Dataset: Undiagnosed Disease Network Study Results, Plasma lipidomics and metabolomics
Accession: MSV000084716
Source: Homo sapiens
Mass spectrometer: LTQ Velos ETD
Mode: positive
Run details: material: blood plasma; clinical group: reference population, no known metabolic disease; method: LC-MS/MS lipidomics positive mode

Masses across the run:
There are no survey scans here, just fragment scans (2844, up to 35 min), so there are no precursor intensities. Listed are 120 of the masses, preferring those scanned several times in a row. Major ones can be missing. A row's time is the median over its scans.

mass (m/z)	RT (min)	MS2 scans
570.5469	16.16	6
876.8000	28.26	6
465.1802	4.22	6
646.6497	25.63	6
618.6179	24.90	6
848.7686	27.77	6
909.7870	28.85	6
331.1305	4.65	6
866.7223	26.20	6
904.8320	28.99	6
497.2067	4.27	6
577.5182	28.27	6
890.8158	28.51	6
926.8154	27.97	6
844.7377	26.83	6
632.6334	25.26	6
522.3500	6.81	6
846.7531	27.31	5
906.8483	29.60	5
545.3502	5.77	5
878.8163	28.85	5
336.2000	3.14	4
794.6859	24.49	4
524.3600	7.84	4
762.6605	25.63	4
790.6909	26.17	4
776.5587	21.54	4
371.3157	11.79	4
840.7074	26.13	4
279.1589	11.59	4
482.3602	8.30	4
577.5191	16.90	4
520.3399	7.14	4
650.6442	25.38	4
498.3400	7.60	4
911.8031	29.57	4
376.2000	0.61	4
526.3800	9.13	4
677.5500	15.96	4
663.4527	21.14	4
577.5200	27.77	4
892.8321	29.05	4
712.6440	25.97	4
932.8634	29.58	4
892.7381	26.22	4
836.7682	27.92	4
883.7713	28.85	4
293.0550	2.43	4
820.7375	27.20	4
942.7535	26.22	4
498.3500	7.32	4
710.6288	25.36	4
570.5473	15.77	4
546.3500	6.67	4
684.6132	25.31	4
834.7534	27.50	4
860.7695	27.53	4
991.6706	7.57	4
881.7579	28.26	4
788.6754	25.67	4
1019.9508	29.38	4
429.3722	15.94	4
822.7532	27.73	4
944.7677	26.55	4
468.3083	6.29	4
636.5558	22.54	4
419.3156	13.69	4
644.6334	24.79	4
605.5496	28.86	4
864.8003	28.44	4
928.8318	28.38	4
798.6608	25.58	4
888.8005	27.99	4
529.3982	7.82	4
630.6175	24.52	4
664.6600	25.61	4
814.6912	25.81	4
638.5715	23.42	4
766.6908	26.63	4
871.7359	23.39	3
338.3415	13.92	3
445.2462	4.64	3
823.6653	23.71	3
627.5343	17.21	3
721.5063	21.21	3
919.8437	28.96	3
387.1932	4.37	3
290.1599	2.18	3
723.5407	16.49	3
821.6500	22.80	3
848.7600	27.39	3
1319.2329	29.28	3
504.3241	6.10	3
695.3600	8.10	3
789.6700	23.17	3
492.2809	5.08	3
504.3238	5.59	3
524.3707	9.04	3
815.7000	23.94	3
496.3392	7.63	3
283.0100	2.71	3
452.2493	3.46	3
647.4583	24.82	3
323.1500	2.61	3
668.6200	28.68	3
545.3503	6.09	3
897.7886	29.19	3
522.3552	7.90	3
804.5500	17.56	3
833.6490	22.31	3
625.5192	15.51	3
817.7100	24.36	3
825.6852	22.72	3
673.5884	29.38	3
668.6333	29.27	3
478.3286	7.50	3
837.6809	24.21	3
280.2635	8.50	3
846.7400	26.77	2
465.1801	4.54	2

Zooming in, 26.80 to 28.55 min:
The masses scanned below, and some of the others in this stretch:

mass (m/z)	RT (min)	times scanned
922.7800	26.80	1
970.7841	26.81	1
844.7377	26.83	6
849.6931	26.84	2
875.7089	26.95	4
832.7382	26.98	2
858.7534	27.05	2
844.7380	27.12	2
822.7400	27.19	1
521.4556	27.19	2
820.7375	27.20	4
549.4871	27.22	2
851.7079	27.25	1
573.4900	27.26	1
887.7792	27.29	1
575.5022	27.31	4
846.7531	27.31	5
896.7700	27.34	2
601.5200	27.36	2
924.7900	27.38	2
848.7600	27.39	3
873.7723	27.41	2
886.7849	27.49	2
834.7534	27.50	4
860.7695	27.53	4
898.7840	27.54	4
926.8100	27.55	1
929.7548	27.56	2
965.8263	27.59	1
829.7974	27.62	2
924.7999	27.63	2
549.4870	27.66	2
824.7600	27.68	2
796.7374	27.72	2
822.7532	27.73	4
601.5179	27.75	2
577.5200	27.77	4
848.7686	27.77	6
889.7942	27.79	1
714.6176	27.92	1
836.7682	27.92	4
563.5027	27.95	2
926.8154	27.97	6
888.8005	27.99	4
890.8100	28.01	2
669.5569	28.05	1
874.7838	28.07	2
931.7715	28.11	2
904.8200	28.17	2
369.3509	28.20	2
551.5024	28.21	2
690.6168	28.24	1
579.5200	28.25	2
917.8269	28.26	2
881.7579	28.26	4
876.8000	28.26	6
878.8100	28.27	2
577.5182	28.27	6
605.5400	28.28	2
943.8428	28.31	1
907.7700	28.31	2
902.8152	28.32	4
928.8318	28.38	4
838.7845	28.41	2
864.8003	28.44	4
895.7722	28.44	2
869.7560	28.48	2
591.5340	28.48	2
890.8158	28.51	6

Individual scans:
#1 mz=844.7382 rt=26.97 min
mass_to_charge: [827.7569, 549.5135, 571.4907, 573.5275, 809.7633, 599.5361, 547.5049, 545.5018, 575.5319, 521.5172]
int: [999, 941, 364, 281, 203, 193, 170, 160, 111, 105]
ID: Ion formula C53H98NO6+; adduct and structure open. A better scan would help confirm this.

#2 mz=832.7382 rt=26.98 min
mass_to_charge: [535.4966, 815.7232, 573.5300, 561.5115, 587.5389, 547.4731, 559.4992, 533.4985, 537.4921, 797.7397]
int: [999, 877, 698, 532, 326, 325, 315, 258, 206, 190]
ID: Ion formula C52H98NO6+; adduct and structure open. A better scan would help confirm this.

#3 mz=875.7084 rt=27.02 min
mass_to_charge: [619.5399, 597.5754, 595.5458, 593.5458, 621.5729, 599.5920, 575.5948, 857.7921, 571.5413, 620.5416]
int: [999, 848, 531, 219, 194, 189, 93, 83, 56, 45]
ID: C55H96NaO6+; most likely C55H96O6 as [M+Na]+. No structure assigned. A better scan would help confirm this. (p = 0.91)

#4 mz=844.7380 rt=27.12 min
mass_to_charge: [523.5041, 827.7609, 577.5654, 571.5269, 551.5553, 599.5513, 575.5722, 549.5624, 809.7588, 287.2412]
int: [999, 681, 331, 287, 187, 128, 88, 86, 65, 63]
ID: Best ion formula, uncertain: C53H98NO6+.

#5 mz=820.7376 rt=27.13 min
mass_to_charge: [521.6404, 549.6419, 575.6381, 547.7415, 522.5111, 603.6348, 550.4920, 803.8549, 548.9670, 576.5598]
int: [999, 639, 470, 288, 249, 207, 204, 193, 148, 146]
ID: Ion formula C51H98NO6+; adduct and structure open. A better scan would help confirm this.

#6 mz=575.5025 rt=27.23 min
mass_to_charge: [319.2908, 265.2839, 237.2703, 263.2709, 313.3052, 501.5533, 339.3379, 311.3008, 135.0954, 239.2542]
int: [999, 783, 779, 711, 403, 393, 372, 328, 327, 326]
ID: Ion formula C37H67O4+; adduct and structure open. A better scan would help confirm this. Some main peaks are unassigned, so the spectrum may be mixed.

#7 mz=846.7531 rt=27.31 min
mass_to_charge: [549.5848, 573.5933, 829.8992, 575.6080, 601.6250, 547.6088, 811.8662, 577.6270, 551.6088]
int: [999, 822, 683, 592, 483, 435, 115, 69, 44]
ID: Ion formula C53H100NO6+; adduct and structure open. A better scan would help confirm this.

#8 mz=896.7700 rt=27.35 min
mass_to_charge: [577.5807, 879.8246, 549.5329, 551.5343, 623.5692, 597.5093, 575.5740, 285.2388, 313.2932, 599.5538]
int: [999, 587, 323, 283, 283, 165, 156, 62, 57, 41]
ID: Best ion formula, uncertain: C57H102NO6+.

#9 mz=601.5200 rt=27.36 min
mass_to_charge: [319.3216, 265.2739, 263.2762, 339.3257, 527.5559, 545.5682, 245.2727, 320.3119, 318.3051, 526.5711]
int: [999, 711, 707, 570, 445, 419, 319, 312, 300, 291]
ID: Best ion formula, uncertain: C39H69O4+. A better scan would help confirm this. Some main peaks are unassigned, so the spectrum may be mixed.

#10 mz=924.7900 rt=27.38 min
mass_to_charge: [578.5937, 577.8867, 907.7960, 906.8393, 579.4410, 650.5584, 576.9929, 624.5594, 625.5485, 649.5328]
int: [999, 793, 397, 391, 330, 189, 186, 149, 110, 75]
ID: Best ion formula, uncertain: C59H104NO6+. The selected precursor is its M+2 isotope peak.

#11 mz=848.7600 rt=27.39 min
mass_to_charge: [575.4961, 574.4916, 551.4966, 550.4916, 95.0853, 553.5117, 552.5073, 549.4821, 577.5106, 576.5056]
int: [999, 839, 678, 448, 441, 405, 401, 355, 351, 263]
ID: Ion formula C53H100NO6+; adduct and structure open. The selected precursor is its M+2 isotope peak.

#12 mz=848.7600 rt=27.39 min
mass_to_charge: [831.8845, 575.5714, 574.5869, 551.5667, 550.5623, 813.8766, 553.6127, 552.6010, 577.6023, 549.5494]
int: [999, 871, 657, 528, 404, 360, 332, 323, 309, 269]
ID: Best ion formula, uncertain: C53H100NO6+. The selected precursor is its M+2 isotope peak.

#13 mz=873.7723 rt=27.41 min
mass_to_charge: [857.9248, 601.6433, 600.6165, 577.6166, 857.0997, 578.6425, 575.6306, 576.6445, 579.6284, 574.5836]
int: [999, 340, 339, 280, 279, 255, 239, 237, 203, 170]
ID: Best ion formula, uncertain: C55H102NO6+. The selected precursor is its M+1 isotope peak.

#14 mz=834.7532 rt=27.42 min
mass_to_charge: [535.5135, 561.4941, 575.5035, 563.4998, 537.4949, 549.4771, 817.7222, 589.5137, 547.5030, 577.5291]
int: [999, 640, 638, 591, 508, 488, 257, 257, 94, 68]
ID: Ion formula C52H100NO6+; adduct and structure open.

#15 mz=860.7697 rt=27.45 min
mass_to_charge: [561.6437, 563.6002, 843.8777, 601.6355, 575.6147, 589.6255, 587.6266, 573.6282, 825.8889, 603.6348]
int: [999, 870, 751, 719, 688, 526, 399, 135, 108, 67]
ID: Best ion formula, uncertain: C54H102NO6+.

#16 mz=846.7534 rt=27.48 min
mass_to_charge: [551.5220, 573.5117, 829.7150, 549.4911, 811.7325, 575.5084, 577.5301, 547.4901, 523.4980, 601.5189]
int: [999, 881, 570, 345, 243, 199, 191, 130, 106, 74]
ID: Best ion formula, uncertain: C53H100NO6+.

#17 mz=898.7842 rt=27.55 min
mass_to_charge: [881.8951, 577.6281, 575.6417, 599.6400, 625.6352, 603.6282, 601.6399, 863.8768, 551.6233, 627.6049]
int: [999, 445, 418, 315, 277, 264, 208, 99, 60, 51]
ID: Peaks explained: 627.6049 C43H79O2+, 577.6281 C40H81O+. Best ion formula, uncertain: C57H104NO6+.

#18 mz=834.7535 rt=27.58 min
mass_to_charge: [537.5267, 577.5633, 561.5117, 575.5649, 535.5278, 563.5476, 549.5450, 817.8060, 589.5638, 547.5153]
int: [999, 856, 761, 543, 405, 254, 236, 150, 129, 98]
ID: Ion formula C52H100NO6+; adduct and structure open. (p = 0.96) Likely class: Glycerolipids. A better scan would help confirm this.

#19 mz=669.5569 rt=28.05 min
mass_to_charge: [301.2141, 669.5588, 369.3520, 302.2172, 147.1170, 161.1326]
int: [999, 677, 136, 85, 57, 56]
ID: A weak lead: CE 18:3, C45H74O2, [M+Na]+. (p = 0.55)

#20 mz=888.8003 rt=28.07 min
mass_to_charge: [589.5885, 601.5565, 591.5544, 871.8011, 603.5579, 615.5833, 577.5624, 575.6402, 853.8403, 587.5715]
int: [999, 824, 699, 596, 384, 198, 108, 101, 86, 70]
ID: Best ion formula, uncertain: C56H106NO6+.

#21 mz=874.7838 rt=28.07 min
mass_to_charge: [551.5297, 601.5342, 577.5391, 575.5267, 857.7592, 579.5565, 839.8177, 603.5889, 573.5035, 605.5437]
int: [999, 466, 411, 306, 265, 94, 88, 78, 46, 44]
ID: Precursor loses NH3 to 857.7592. Best ion formula, uncertain: C55H104NO6+. A better scan would help confirm this. (p = 0.71)

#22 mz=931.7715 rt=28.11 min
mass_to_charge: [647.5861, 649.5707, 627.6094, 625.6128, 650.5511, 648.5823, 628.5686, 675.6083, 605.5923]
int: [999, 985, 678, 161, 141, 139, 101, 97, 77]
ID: Ion formula C59H104NaO6+; adduct and structure open. A better scan would help confirm this.

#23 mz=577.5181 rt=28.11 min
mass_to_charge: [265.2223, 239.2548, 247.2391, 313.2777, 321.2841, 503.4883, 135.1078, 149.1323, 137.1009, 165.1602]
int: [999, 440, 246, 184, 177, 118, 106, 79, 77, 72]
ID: Best ion formula, uncertain: C37H69O4+. Some main peaks are unassigned, so the spectrum may be mixed.

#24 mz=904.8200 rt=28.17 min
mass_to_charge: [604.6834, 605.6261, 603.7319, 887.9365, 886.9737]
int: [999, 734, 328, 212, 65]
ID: Best ion formula, uncertain: C57H108NO6+. The selected precursor is its M+2 isotope peak.

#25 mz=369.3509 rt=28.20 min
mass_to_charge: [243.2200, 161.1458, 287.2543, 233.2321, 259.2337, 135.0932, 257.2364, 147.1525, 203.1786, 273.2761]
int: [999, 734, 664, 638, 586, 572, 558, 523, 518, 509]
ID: Ion formula C27H45+; adduct and structure open. A better scan would help confirm this. Some main peaks are unassigned, so the spectrum may be mixed.

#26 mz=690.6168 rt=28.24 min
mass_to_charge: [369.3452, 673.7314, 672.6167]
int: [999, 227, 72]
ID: Best ion formula, uncertain: C47H80NO2+. Some main peaks are unassigned, so the spectrum may be mixed.

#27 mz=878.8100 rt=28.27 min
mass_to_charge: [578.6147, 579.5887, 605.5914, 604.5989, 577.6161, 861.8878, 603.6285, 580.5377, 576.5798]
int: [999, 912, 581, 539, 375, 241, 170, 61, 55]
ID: Best ion formula, uncertain: C55H106NO6+. The selected precursor is its M+2 isotope peak.

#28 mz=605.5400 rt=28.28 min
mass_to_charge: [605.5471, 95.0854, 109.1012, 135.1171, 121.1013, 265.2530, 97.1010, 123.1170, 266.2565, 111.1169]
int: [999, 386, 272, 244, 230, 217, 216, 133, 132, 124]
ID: Low-mass fragments fit 135.1171 C10H15+, 121.1013 C9H13+, 109.1012 C8H13+, 97.1010 C7H13+, 95.0854 C7H11+. Formula candidates: C41H69N2O+ 0.18.

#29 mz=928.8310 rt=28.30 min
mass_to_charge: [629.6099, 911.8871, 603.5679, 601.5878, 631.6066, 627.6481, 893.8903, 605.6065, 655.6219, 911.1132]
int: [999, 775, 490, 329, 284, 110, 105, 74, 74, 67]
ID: Best ion formula, uncertain: C59H110NO6+. A better scan would help confirm this.

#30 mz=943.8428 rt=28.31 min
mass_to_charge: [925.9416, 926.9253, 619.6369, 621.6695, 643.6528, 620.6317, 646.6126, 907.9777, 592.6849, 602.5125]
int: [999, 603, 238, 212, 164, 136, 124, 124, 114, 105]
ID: Best ion formula, uncertain: C59H111N2O6+. This ion alone may not settle the call.

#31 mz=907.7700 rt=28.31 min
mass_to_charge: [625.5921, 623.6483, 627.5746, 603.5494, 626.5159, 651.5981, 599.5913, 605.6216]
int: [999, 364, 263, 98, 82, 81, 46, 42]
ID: C57H104NaO6+; most likely C57H104O6 as [M+Na]+. No structure assigned. (p = 0.91) Likely class: Glycerolipids. A better scan would help confirm this.

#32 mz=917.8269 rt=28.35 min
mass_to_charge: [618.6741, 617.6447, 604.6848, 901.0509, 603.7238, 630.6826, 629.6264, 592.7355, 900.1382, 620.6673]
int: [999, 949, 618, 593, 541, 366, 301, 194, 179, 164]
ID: Best ion formula, uncertain: C57H109N2O6+. This ion alone may not settle the call.

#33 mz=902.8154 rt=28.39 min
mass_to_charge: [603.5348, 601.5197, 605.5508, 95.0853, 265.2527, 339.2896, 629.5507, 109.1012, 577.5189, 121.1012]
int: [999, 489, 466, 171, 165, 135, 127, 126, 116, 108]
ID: Comes out with scan 31, and together they fit one molecule, C57H104O6, as [M+Na]+ there and [M+NH4]+ here. [M+NH4]+ of TG 54:3, C57H104O6 (rule-based lipid annotation).

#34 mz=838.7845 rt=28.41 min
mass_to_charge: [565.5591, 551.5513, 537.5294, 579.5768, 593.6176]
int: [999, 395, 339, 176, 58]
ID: Ion formula C52H104NO6+; adduct and structure open. A better scan would help confirm this.

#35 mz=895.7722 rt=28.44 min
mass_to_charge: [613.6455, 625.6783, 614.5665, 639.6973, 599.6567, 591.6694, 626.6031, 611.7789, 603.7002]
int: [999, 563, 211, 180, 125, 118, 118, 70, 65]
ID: Ion formula C56H104NaO6+; adduct and structure open. A better scan would help confirm this.

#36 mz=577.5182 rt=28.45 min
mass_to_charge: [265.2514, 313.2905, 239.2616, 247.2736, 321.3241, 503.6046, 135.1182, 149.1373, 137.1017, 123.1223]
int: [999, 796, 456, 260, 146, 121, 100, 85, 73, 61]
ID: Best ion formula, uncertain: C37H69O4+. (p = 0.82)

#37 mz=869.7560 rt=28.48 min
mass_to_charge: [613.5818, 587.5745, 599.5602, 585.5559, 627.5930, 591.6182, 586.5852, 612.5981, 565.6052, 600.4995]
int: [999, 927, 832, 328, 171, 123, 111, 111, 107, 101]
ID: Ion formula C54H102NaO6+; adduct and structure open. (p = 0.92) Likely class: Glycerolipids. A better scan would help confirm this.

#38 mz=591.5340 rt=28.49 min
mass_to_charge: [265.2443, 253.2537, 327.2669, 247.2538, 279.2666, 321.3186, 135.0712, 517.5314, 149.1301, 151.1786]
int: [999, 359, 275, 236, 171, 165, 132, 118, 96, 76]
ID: Best ion formula, uncertain: C38H71O4+.

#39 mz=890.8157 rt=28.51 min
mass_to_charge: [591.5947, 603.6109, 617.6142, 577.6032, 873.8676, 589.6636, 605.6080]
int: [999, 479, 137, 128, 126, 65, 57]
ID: Best ion formula, uncertain: C56H108NO6+. (p = 0.75)

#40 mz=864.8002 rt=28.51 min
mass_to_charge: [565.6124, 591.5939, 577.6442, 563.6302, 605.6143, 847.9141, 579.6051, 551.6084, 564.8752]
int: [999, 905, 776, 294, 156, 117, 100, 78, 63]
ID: Best ion formula, uncertain: C54H106NO6+.

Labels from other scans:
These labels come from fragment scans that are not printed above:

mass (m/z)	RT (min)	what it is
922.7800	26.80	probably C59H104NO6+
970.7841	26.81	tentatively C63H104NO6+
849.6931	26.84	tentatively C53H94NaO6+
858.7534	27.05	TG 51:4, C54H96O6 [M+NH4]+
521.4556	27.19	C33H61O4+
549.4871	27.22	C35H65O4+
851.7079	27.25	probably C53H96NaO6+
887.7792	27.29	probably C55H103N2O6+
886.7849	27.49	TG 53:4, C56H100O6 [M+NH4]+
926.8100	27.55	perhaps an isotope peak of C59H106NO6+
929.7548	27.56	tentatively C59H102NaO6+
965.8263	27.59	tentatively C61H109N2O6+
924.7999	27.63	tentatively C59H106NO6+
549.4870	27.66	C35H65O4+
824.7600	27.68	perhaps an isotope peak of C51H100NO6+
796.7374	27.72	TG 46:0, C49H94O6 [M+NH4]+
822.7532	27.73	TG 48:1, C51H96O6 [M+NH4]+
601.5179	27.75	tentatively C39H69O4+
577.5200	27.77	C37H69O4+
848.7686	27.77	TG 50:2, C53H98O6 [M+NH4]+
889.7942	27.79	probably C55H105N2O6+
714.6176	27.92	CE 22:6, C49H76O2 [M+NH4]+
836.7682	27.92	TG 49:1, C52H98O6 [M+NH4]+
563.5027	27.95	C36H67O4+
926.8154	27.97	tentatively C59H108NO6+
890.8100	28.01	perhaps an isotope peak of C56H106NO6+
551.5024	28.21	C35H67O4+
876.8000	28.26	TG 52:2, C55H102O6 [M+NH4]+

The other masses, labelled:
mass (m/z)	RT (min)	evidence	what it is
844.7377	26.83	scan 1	probably C53H98NO6+
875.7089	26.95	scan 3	probably C55H96O6 [M+Na]+
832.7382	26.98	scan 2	probably C52H98NO6+
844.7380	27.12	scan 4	tentatively C53H98NO6+
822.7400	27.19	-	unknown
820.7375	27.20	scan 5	probably C51H98NO6+
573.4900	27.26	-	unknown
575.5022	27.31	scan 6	probably C37H67O4+ (the spectrum may be mixed)
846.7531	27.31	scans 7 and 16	probably C53H100NO6+
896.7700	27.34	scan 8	tentatively C57H102NO6+
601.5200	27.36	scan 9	tentatively C39H69O4+ (the spectrum may be mixed)
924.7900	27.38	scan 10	perhaps an isotope peak of C59H104NO6+
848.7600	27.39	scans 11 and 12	perhaps an isotope peak of C53H100NO6+
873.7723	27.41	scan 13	perhaps an isotope peak of C55H102NO6+
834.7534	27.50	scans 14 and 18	probably C52H100NO6+
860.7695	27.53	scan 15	tentatively C54H102NO6+
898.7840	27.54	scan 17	tentatively C57H104NO6+
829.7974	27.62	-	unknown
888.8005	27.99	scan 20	tentatively C56H106NO6+
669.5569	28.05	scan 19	tentatively CE 18:3, C45H74O2 [M+Na]+
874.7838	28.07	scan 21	tentatively C55H104NO6+
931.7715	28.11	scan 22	probably C59H104NaO6+
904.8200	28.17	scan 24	perhaps an isotope peak of C57H108NO6+
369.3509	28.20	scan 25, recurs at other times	probably C27H45+ (the spectrum may be mixed) (perhaps background, or a peak's tail)
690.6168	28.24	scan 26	tentatively C47H80NO2+ (the spectrum may be mixed)
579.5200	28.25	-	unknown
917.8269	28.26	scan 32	tentatively C57H109N2O6+
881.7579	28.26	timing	probably [M+Na]+ of the molecule that gives 876.8000 (TG 52:2)
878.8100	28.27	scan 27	perhaps an isotope peak of C55H106NO6+
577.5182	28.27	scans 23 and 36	tentatively C37H69O4+ (the spectrum may be mixed)
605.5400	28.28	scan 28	unknown
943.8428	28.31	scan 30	tentatively C59H111N2O6+
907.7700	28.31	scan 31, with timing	probably [M+Na]+ of the molecule that gives 902.8152 (TG 54:3)
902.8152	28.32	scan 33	TG 54:3, C57H104O6 [M+NH4]+
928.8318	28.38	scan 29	tentatively C59H110NO6+
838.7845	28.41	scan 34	probably C52H104NO6+
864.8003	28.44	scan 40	tentatively C54H106NO6+
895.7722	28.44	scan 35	probably C56H104NaO6+
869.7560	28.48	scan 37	probably C54H102NaO6+
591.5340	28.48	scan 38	tentatively C38H71O4+
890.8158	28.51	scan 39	tentatively C56H108NO6+

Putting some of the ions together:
- At 28.26 min, 2 masses probably come from one molecule, TG 52:2 (C55H102O6): 876.8000 [M+NH4]+ and 881.7579 [M+Na]+.
- At 28.32 min, 2 masses probably come from one molecule, TG 54:3 (C57H104O6): 902.8152 [M+NH4]+ and 907.7700 [M+Na]+.